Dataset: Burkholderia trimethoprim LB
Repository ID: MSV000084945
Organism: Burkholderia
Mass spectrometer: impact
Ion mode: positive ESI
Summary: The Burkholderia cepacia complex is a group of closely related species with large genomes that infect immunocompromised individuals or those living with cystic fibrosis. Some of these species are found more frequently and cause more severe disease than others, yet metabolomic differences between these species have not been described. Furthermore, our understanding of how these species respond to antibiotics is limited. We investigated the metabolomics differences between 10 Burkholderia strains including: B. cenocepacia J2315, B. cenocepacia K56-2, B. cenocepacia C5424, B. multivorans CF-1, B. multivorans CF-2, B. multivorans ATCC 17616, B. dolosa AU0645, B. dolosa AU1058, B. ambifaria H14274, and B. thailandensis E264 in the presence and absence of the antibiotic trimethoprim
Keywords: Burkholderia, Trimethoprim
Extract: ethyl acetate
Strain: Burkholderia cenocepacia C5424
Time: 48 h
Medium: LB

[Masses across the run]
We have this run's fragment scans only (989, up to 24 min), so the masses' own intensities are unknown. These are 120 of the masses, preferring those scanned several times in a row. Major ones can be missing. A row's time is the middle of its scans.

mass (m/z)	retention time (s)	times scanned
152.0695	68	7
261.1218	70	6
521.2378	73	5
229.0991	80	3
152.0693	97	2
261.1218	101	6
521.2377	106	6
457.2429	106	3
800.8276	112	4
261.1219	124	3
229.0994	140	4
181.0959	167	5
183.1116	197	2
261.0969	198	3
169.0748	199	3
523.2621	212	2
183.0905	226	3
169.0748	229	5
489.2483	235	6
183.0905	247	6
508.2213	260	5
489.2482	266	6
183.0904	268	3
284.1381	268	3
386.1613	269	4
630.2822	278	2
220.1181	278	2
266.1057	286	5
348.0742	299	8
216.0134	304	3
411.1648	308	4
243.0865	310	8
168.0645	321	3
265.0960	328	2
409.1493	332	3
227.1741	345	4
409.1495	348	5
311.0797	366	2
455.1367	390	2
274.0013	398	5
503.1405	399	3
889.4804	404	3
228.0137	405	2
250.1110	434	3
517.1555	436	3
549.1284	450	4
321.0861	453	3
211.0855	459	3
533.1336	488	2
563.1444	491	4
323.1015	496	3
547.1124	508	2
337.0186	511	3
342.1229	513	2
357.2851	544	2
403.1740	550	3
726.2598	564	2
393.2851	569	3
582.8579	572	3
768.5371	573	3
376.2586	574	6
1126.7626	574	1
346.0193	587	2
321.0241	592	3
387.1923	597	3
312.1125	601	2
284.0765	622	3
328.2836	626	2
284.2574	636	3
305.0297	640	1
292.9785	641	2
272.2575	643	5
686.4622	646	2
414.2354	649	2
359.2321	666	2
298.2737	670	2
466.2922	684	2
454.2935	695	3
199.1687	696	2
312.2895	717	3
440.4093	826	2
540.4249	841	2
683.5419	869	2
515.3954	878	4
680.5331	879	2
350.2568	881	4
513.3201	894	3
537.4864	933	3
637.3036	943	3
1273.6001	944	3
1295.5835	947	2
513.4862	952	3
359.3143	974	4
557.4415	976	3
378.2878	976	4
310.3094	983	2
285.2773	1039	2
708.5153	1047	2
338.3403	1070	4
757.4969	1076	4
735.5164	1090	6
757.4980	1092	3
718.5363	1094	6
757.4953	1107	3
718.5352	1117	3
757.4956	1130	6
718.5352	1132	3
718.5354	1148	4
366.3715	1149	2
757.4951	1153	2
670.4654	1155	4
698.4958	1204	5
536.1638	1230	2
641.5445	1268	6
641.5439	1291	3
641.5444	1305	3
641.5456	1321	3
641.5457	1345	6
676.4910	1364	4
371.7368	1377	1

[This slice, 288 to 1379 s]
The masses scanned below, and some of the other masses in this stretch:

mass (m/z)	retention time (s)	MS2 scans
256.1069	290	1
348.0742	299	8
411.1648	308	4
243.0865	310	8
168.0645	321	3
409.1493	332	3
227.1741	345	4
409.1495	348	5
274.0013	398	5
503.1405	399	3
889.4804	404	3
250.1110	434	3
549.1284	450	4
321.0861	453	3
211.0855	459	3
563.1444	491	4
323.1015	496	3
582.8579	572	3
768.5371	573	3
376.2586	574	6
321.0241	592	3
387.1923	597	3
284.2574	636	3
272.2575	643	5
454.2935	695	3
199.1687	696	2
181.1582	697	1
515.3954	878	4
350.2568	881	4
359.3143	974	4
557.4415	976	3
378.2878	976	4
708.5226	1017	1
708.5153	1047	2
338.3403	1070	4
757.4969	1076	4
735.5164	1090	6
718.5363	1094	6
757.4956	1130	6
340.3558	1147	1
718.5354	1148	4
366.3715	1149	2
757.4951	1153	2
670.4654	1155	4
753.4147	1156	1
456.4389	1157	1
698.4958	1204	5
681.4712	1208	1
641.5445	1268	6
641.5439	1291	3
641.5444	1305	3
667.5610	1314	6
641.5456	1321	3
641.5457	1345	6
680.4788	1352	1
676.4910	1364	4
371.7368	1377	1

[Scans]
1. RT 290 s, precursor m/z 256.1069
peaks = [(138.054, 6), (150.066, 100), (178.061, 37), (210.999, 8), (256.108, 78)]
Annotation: Tentative composition C14H14N3O2+.
Peak formulas, by exact mass:
  256.108 = C14H14N3O2+ (precursor)
  178.061 = C8H8N3O2+ (C6H6 lost)
  150.066 = C7H8N3O+
  138.054 = C7H8NO2+

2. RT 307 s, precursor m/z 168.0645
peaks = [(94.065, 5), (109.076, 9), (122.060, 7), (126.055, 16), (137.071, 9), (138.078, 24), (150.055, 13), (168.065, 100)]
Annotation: Ion C8H10NO3+, likely [M+H]+ of C8H9NO3; structure open.

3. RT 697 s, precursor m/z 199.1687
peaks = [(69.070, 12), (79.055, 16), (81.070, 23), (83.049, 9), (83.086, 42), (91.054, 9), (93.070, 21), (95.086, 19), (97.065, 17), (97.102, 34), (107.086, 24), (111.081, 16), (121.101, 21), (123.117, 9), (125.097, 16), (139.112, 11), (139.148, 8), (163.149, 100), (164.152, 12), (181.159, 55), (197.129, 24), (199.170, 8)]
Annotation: [M+H]+ of C12H22O2, probably 5-Dodecanolide, CCCCCCCC1CCCC(=O)O1. Class: Lactones.
Candidates for C12H22O2 [M+H]+, with the chance of each:
  5-Dodecanolide, CCCCCCCC1CCCC(=O)O1: 71%
  gamma-Dodecalactone, CCCCCCCCC1CCC(=O)O1: 5%
  7-Hexyloxepan-2-one, CCCCCCC1CCCCC(=O)O1: 5%
  none of these: 19%
Peak formulas, by exact mass:
  199.170 = C12H23O2+ (precursor)
  181.159 = C12H21O+ (H2O lost)
  163.149 = C12H19+ (2 H2O lost)
  139.148 = C10H19+ (C2H4O2 lost)
  139.112 = C9H15O+ (C3H8O lost)
  125.097 = C8H13O+ (C4H10O lost)
  123.117 = C9H15+ (C3H8O2 lost)
  121.101 = C9H13+
  111.081 = C7H11O+ (C5H12O lost)
  107.086 = C8H11+
  97.102 = C7H13+
  97.065 = C6H9O+
  95.086 = C7H11+
  93.070 = C7H9+
  91.054 = C7H7+
  83.086 = C6H11+
  83.049 = C5H7O+
  81.070 = C6H9+
  79.055 = C6H7+
  69.070 = C5H9+

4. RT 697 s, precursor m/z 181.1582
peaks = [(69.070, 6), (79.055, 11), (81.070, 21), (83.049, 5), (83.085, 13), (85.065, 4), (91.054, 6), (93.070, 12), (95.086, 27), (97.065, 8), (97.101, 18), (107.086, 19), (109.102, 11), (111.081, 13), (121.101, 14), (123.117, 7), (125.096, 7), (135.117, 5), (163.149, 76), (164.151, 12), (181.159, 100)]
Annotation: Appears at about the same time as scan 3, and together they fit one molecule, C12H22O2, as [M+H]+ there and [M+H-H2O]+ here. That would make the ion C12H21O+.
Peak formulas, by exact mass:
  181.159 = C12H21O+ (precursor)
  135.117 = C10H15+ (C2H6O lost)
  125.096 = C8H13O+ (C4H8 lost)
  123.117 = C9H15+ (C3H6O lost)
  121.101 = C9H13+ (C3H8O lost)
  111.081 = C7H11O+ (C5H10 lost)
  109.102 = C8H13+ (C4H8O lost)
  107.086 = C8H11+ (C4H10O lost)
  97.101 = C7H13+ (C5H8O lost)
  97.065 = C6H9O+ (C6H12 lost)
  95.086 = C7H11+ (C5H10O lost)
  93.070 = C7H9+ (C5H12O lost)
  91.054 = C7H7+
  85.065 = C5H9O+ (C7H12 lost)
  83.085 = C6H11+ (C6H10O lost)
  83.049 = C5H7O+ (C7H14 lost)
  81.070 = C6H9+
  79.055 = C6H7+
  69.070 = C5H9+

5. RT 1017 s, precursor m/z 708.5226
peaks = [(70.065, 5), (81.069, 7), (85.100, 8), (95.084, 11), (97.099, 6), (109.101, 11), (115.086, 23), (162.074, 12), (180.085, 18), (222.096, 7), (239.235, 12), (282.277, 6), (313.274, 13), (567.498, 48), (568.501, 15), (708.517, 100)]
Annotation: Small ions: 115.086 C5H11N2O+, 109.101 C8H13+, 97.099 C7H13+, 85.100 C6H13+, 70.065 C4H8N+. No confident formula. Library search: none.

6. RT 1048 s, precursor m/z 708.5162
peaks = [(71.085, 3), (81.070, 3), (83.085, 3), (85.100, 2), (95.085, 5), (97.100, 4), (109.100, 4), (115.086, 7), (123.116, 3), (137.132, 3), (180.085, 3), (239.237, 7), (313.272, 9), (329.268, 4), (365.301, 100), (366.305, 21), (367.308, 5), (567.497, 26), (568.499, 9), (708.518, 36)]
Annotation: Tentative composition C37H75NO9P+.
Peak formulas, by exact mass:
  708.518 = C37H75NO9P+ (precursor)
  567.497 = C35H67O5+
  365.301 = C23H41O3+
  313.272 = C19H37O3+
  239.237 = C16H31O+
  109.100 = C8H13+
  97.100 = C7H13+
  95.085 = C7H11+

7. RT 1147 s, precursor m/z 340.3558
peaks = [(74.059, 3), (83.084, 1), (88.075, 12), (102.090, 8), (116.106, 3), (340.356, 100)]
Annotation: Tentatively Docosanamide, CCCCCCCCCCCCCCCCCCCCCC(N)=O or a related isomer (C22H45NO, [M+H]+).
Peak formulas, by exact mass:
  340.356 = C22H46NO+ (precursor)
  116.106 = C6H14NO+
  102.090 = C5H12NO+
  88.075 = C4H10NO+
  83.084 = C6H11+
  74.059 = C3H8NO+

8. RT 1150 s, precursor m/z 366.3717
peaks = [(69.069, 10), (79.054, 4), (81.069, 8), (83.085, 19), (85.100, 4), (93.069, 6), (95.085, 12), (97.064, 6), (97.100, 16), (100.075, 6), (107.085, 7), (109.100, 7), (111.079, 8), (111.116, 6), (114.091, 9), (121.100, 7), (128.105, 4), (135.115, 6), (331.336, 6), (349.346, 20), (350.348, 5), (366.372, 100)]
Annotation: Ion C24H48NO+, likely [M+H]+ of C24H47NO; structure open.
Peak formulas, by exact mass:
  366.372 = C24H48NO+ (precursor)
  349.346 = C24H45O+ (NH3 lost)
  331.336 = C24H43+ (H2O + NH3 lost)
  135.115 = C10H15+
  128.105 = C7H14NO+
  121.100 = C9H13+
  114.091 = C6H12NO+
  111.116 = C8H15+
  111.079 = C7H11O+
  109.100 = C8H13+
  107.085 = C8H11+
  100.075 = C5H10NO+
  97.100 = C7H13+
  97.064 = C6H9O+
  95.085 = C7H11+
  93.069 = C7H9+
  85.100 = C6H13+
  83.085 = C6H11+
  81.069 = C6H9+
  79.054 = C6H7+
  69.069 = C5H9+

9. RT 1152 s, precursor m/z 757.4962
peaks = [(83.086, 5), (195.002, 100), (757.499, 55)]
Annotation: Ion C39H75NaO10P+, likely [M+Na]+ of C39H75O10P; structure open.
Peak formulas, by exact mass:
  757.499 = C39H75NaO10P+ (precursor)
  195.002 = C3H9NaO6P+
  83.086 = C6H11+

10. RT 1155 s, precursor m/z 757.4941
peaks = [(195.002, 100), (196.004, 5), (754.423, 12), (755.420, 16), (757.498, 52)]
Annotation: Tentative composition C39H75NaO10P+.
Peak formulas, by exact mass:
  757.498 = C39H75NaO10P+ (precursor)
  195.002 = C3H9NaO6P+

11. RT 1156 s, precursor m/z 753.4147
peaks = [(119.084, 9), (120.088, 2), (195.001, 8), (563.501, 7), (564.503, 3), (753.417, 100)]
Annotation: Reads as siloxane background ion. A better scan would help confirm this.

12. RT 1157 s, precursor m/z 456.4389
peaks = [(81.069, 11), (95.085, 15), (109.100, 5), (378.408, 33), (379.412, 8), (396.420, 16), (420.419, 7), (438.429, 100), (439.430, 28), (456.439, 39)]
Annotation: Likely the lipid Cer 28:0;O2 (C28H57NO3, [M+H]+).
Peak formulas, by exact mass:
  456.439 = C28H58NO3+ (precursor)
  438.429 = C28H56NO2+ (H2O lost)
  420.419 = C28H54NO+ (2 H2O lost)
  396.420 = C26H54NO+ (C2H4O2 lost)
  378.408 = C26H52N+ (C2H6O3 lost)
  109.100 = C8H13+
  95.085 = C7H11+
  81.069 = C6H9+

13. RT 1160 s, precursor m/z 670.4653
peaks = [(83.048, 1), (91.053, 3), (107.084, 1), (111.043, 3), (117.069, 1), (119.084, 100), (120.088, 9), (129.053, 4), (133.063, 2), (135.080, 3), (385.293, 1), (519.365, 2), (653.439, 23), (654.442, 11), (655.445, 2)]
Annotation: Tentative composition C40H64NO7+.
Peak formulas, by exact mass:
  653.439 = C40H61O7+ (NH3 lost)
  129.053 = C6H9O3+
  119.084 = C9H11+

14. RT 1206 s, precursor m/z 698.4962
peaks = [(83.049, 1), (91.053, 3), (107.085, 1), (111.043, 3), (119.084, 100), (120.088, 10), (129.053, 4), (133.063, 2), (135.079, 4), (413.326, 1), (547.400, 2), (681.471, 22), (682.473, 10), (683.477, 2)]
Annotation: Ion C42H68NO7+, likely [M+NH4]+ of C42H64O7; structure open.
Candidates for C42H64O7 [M+NH4]+, with the chance of each:
  CCCCCCCCCCCCCCCCCC(=O)OCC(O)C1OC(c2ccc(C)c(C)c2)OC2COC(c3ccc(C)c(C)c3)OC21: 33%
  none of these: 67%
Peak formulas, by exact mass:
  681.471 = C42H65O7+ (NH3 lost)
  129.053 = C6H9O3+
  119.084 = C9H11+

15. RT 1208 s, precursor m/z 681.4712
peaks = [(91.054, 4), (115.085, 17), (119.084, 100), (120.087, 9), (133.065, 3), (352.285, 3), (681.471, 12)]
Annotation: Comes out with scan 14, and together they fit one molecule, C42H64O7, as [M+NH4]+ there and [M+H]+ here. So this ion is probably C42H65O7+.
Peak formulas, by exact mass:
  681.471 = C42H65O7+ (precursor)
  119.084 = C9H11+

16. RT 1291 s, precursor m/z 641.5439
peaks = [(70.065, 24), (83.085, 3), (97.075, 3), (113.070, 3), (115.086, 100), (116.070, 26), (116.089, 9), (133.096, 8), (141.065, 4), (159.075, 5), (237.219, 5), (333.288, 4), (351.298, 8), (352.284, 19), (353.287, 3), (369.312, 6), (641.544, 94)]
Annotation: Ion C37H73N2O6+, likely [M+H]+ of C37H72N2O6; structure open.
Peak formulas, by exact mass:
  641.544 = C37H73N2O6+ (precursor)
  369.312 = C21H41N2O3+
  352.284 = C21H38NO3+
  351.298 = C21H39N2O2+
  333.288 = C21H37N2O+
  237.219 = C16H29O+
  159.075 = C6H11N2O3+
  133.096 = C5H13N2O2+
  116.070 = C5H10NO2+
  115.086 = C5H11N2O+
  70.065 = C4H8N+

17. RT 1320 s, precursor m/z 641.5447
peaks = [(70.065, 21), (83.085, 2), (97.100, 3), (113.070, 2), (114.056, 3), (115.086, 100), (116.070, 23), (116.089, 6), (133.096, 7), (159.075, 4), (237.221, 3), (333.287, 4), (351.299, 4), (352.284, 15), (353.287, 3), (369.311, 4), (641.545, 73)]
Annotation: Ion C37H73N2O6+, likely [M+H]+ of C37H72N2O6; structure open. Class: Carboxylic acids and derivatives.
Peak formulas, by exact mass:
  641.545 = C37H73N2O6+ (precursor)
  369.311 = C21H41N2O3+
  352.284 = C21H38NO3+
  351.299 = C21H39N2O2+
  333.287 = C21H37N2O+
  159.075 = C6H11N2O3+
  133.096 = C5H13N2O2+
  116.070 = C5H10NO2+
  115.086 = C5H11N2O+
  70.065 = C4H8N+

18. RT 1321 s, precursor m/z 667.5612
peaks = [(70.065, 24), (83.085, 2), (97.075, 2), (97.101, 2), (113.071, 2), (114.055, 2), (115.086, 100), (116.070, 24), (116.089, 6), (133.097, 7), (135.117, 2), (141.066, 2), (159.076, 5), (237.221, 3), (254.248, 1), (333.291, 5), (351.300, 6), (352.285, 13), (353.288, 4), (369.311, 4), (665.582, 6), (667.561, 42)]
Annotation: Ion C39H75N2O6+, likely [M+H]+ of C39H74N2O6; structure open.
Candidates for C39H74N2O6 [M+H]+, with the chance of each:
  CCCCCCC=CCCCCCCCC(O)CC(=O)OC(CCCCCCCCCCCCC)CC(=O)NC(CCCN)C(=O)O (in silico): 11%
  none of these: 89%
Peak formulas, by exact mass:
  667.561 = C39H75N2O6+ (precursor)
  369.311 = C21H41N2O3+
  352.285 = C21H38NO3+
  333.291 = C21H37N2O+
  159.076 = C6H11N2O3+
  133.097 = C5H13N2O2+
  116.070 = C5H10NO2+
  115.086 = C5H11N2O+
  70.065 = C4H8N+

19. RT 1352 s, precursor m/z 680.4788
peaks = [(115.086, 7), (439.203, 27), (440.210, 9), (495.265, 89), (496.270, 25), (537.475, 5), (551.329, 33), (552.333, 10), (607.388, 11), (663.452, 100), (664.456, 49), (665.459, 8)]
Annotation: [M+NH4]+ of C42H63O4P; best candidate, uncertain: Tris(2,4-di-tert-butylphenyl)phosphate, CC(C)(C)c1ccc(OP(=O)(Oc2ccc(C(C)(C)C)cc2C(C)(C)C)Oc2ccc(C(C)(C)C)cc2C(C)(C)C)c(C(C)(C)C)c1. Class: Organic phosphoric acids and derivatives.
Candidates for C42H63O4P [M+NH4]+, with the chance of each:
  Tris(2,4-di-tert-butylphenyl)phosphate, CC(C)(C)c1ccc(OP(=O)(Oc2ccc(C(C)(C)C)cc2C(C)(C)C)Oc2ccc(C(C)(C)C)cc2C(C)(C)C)c(C(C)(C)C)c1: 64%
  none of these: 36%
Peak formulas, by exact mass:
  663.452 = C42H64O4P+ (NH3 lost)
  607.388 = C38H56O4P+ (C4H11N lost)
  551.329 = C34H48O4P+
  495.265 = C30H40O4P+
  439.203 = C26H32O4P+

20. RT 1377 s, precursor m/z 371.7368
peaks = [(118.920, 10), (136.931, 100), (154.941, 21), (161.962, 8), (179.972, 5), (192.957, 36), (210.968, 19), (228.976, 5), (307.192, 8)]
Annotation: Reads as inorganic or metal-containing ion.

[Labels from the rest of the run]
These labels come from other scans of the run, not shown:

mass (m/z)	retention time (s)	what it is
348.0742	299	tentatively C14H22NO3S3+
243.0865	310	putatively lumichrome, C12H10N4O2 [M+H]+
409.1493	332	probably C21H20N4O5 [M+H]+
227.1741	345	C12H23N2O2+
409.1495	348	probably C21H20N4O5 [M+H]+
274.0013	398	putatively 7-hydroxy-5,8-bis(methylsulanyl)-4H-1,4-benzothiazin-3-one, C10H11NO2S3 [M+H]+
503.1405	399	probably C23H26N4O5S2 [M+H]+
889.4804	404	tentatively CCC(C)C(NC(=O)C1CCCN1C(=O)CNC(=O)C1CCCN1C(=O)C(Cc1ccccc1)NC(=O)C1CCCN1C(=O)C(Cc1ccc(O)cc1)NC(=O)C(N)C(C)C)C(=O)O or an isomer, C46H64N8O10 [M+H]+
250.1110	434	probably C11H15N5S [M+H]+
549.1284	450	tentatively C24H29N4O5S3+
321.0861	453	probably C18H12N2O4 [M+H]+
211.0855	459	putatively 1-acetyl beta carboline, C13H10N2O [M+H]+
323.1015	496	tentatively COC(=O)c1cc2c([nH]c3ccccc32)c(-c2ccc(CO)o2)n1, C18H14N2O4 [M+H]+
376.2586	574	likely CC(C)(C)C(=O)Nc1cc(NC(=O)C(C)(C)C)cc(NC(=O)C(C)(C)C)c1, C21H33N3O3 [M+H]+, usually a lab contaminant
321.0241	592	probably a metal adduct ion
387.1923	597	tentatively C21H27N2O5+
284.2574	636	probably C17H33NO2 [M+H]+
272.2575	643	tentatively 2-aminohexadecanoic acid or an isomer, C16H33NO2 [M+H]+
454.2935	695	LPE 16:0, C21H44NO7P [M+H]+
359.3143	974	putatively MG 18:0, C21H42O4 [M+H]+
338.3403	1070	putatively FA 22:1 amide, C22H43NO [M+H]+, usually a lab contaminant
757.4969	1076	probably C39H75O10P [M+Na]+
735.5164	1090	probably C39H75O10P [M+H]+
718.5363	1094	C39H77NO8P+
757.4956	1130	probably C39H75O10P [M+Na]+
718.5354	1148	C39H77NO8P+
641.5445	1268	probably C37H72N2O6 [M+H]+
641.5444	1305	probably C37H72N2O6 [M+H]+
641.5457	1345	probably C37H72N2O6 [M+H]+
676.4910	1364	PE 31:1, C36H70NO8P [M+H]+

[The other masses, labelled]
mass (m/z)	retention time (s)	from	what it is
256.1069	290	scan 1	tentatively C14H14N3O2+
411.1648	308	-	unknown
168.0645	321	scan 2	probably C8H9NO3 [M+H]+
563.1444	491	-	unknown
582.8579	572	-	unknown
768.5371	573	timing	probably [2M+NH4]+ of the molecule that gives 376.2586 (C21H33N3O3), usually a lab contaminant
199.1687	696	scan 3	likely 5-Dodecanolide, C12H22O2 [M+H]+
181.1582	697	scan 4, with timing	probably [M+H-H2O]+ of the molecule that gives 199.1687 (likely 5-Dodecanolide)
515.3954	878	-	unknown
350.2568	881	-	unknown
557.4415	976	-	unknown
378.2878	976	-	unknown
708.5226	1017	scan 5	unknown
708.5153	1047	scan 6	tentatively C37H75NO9P+
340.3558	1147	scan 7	tentatively Docosanamide or an isomer, C22H45NO [M+H]+, usually a lab contaminant
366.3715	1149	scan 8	probably C24H47NO [M+H]+
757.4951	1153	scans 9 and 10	probably C39H75O10P [M+Na]+
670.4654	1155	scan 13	tentatively C40H64NO7+
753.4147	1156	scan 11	probably a siloxane background ion
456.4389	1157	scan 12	likely Cer 28:0;O2, C28H57NO3 [M+H]+
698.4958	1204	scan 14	probably C42H64O7 [M+NH4]+
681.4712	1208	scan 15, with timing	probably [M+H]+ of the molecule that gives 698.4958 (C42H64O7)
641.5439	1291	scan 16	probably C37H72N2O6 [M+H]+
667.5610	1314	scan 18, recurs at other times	probably C39H74N2O6 [M+H]+ (perhaps background, or a peak's tail)
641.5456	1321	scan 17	probably C37H72N2O6 [M+H]+
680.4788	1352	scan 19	tentatively Tris(2,4-di-tert-butylphenyl)phosphate, C42H63O4P [M+NH4]+, usually a lab contaminant
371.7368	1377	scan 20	probably an inorganic or metal-containing ion

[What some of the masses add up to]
- At 574 s, 2 masses probably come from one molecule, likely CC(C)(C)C(=O)Nc1cc(NC(=O)C(C)(C)C)cc(NC(=O)C(C)(C)C)c1 (C21H33N3O3), usually a lab contaminant: 376.2586 [M+H]+ and 768.5371 [2M+NH4]+.
- At 696 s, 2 masses probably come from one molecule, likely 5-Dodecanolide (C12H22O2): 199.1687 [M+H]+ and 181.1582 [M+H-H2O]+.
- At 1204 s, 2 masses probably come from one molecule, C42H64O7: 698.4958 [M+NH4]+ and 681.4712 [M+H]+.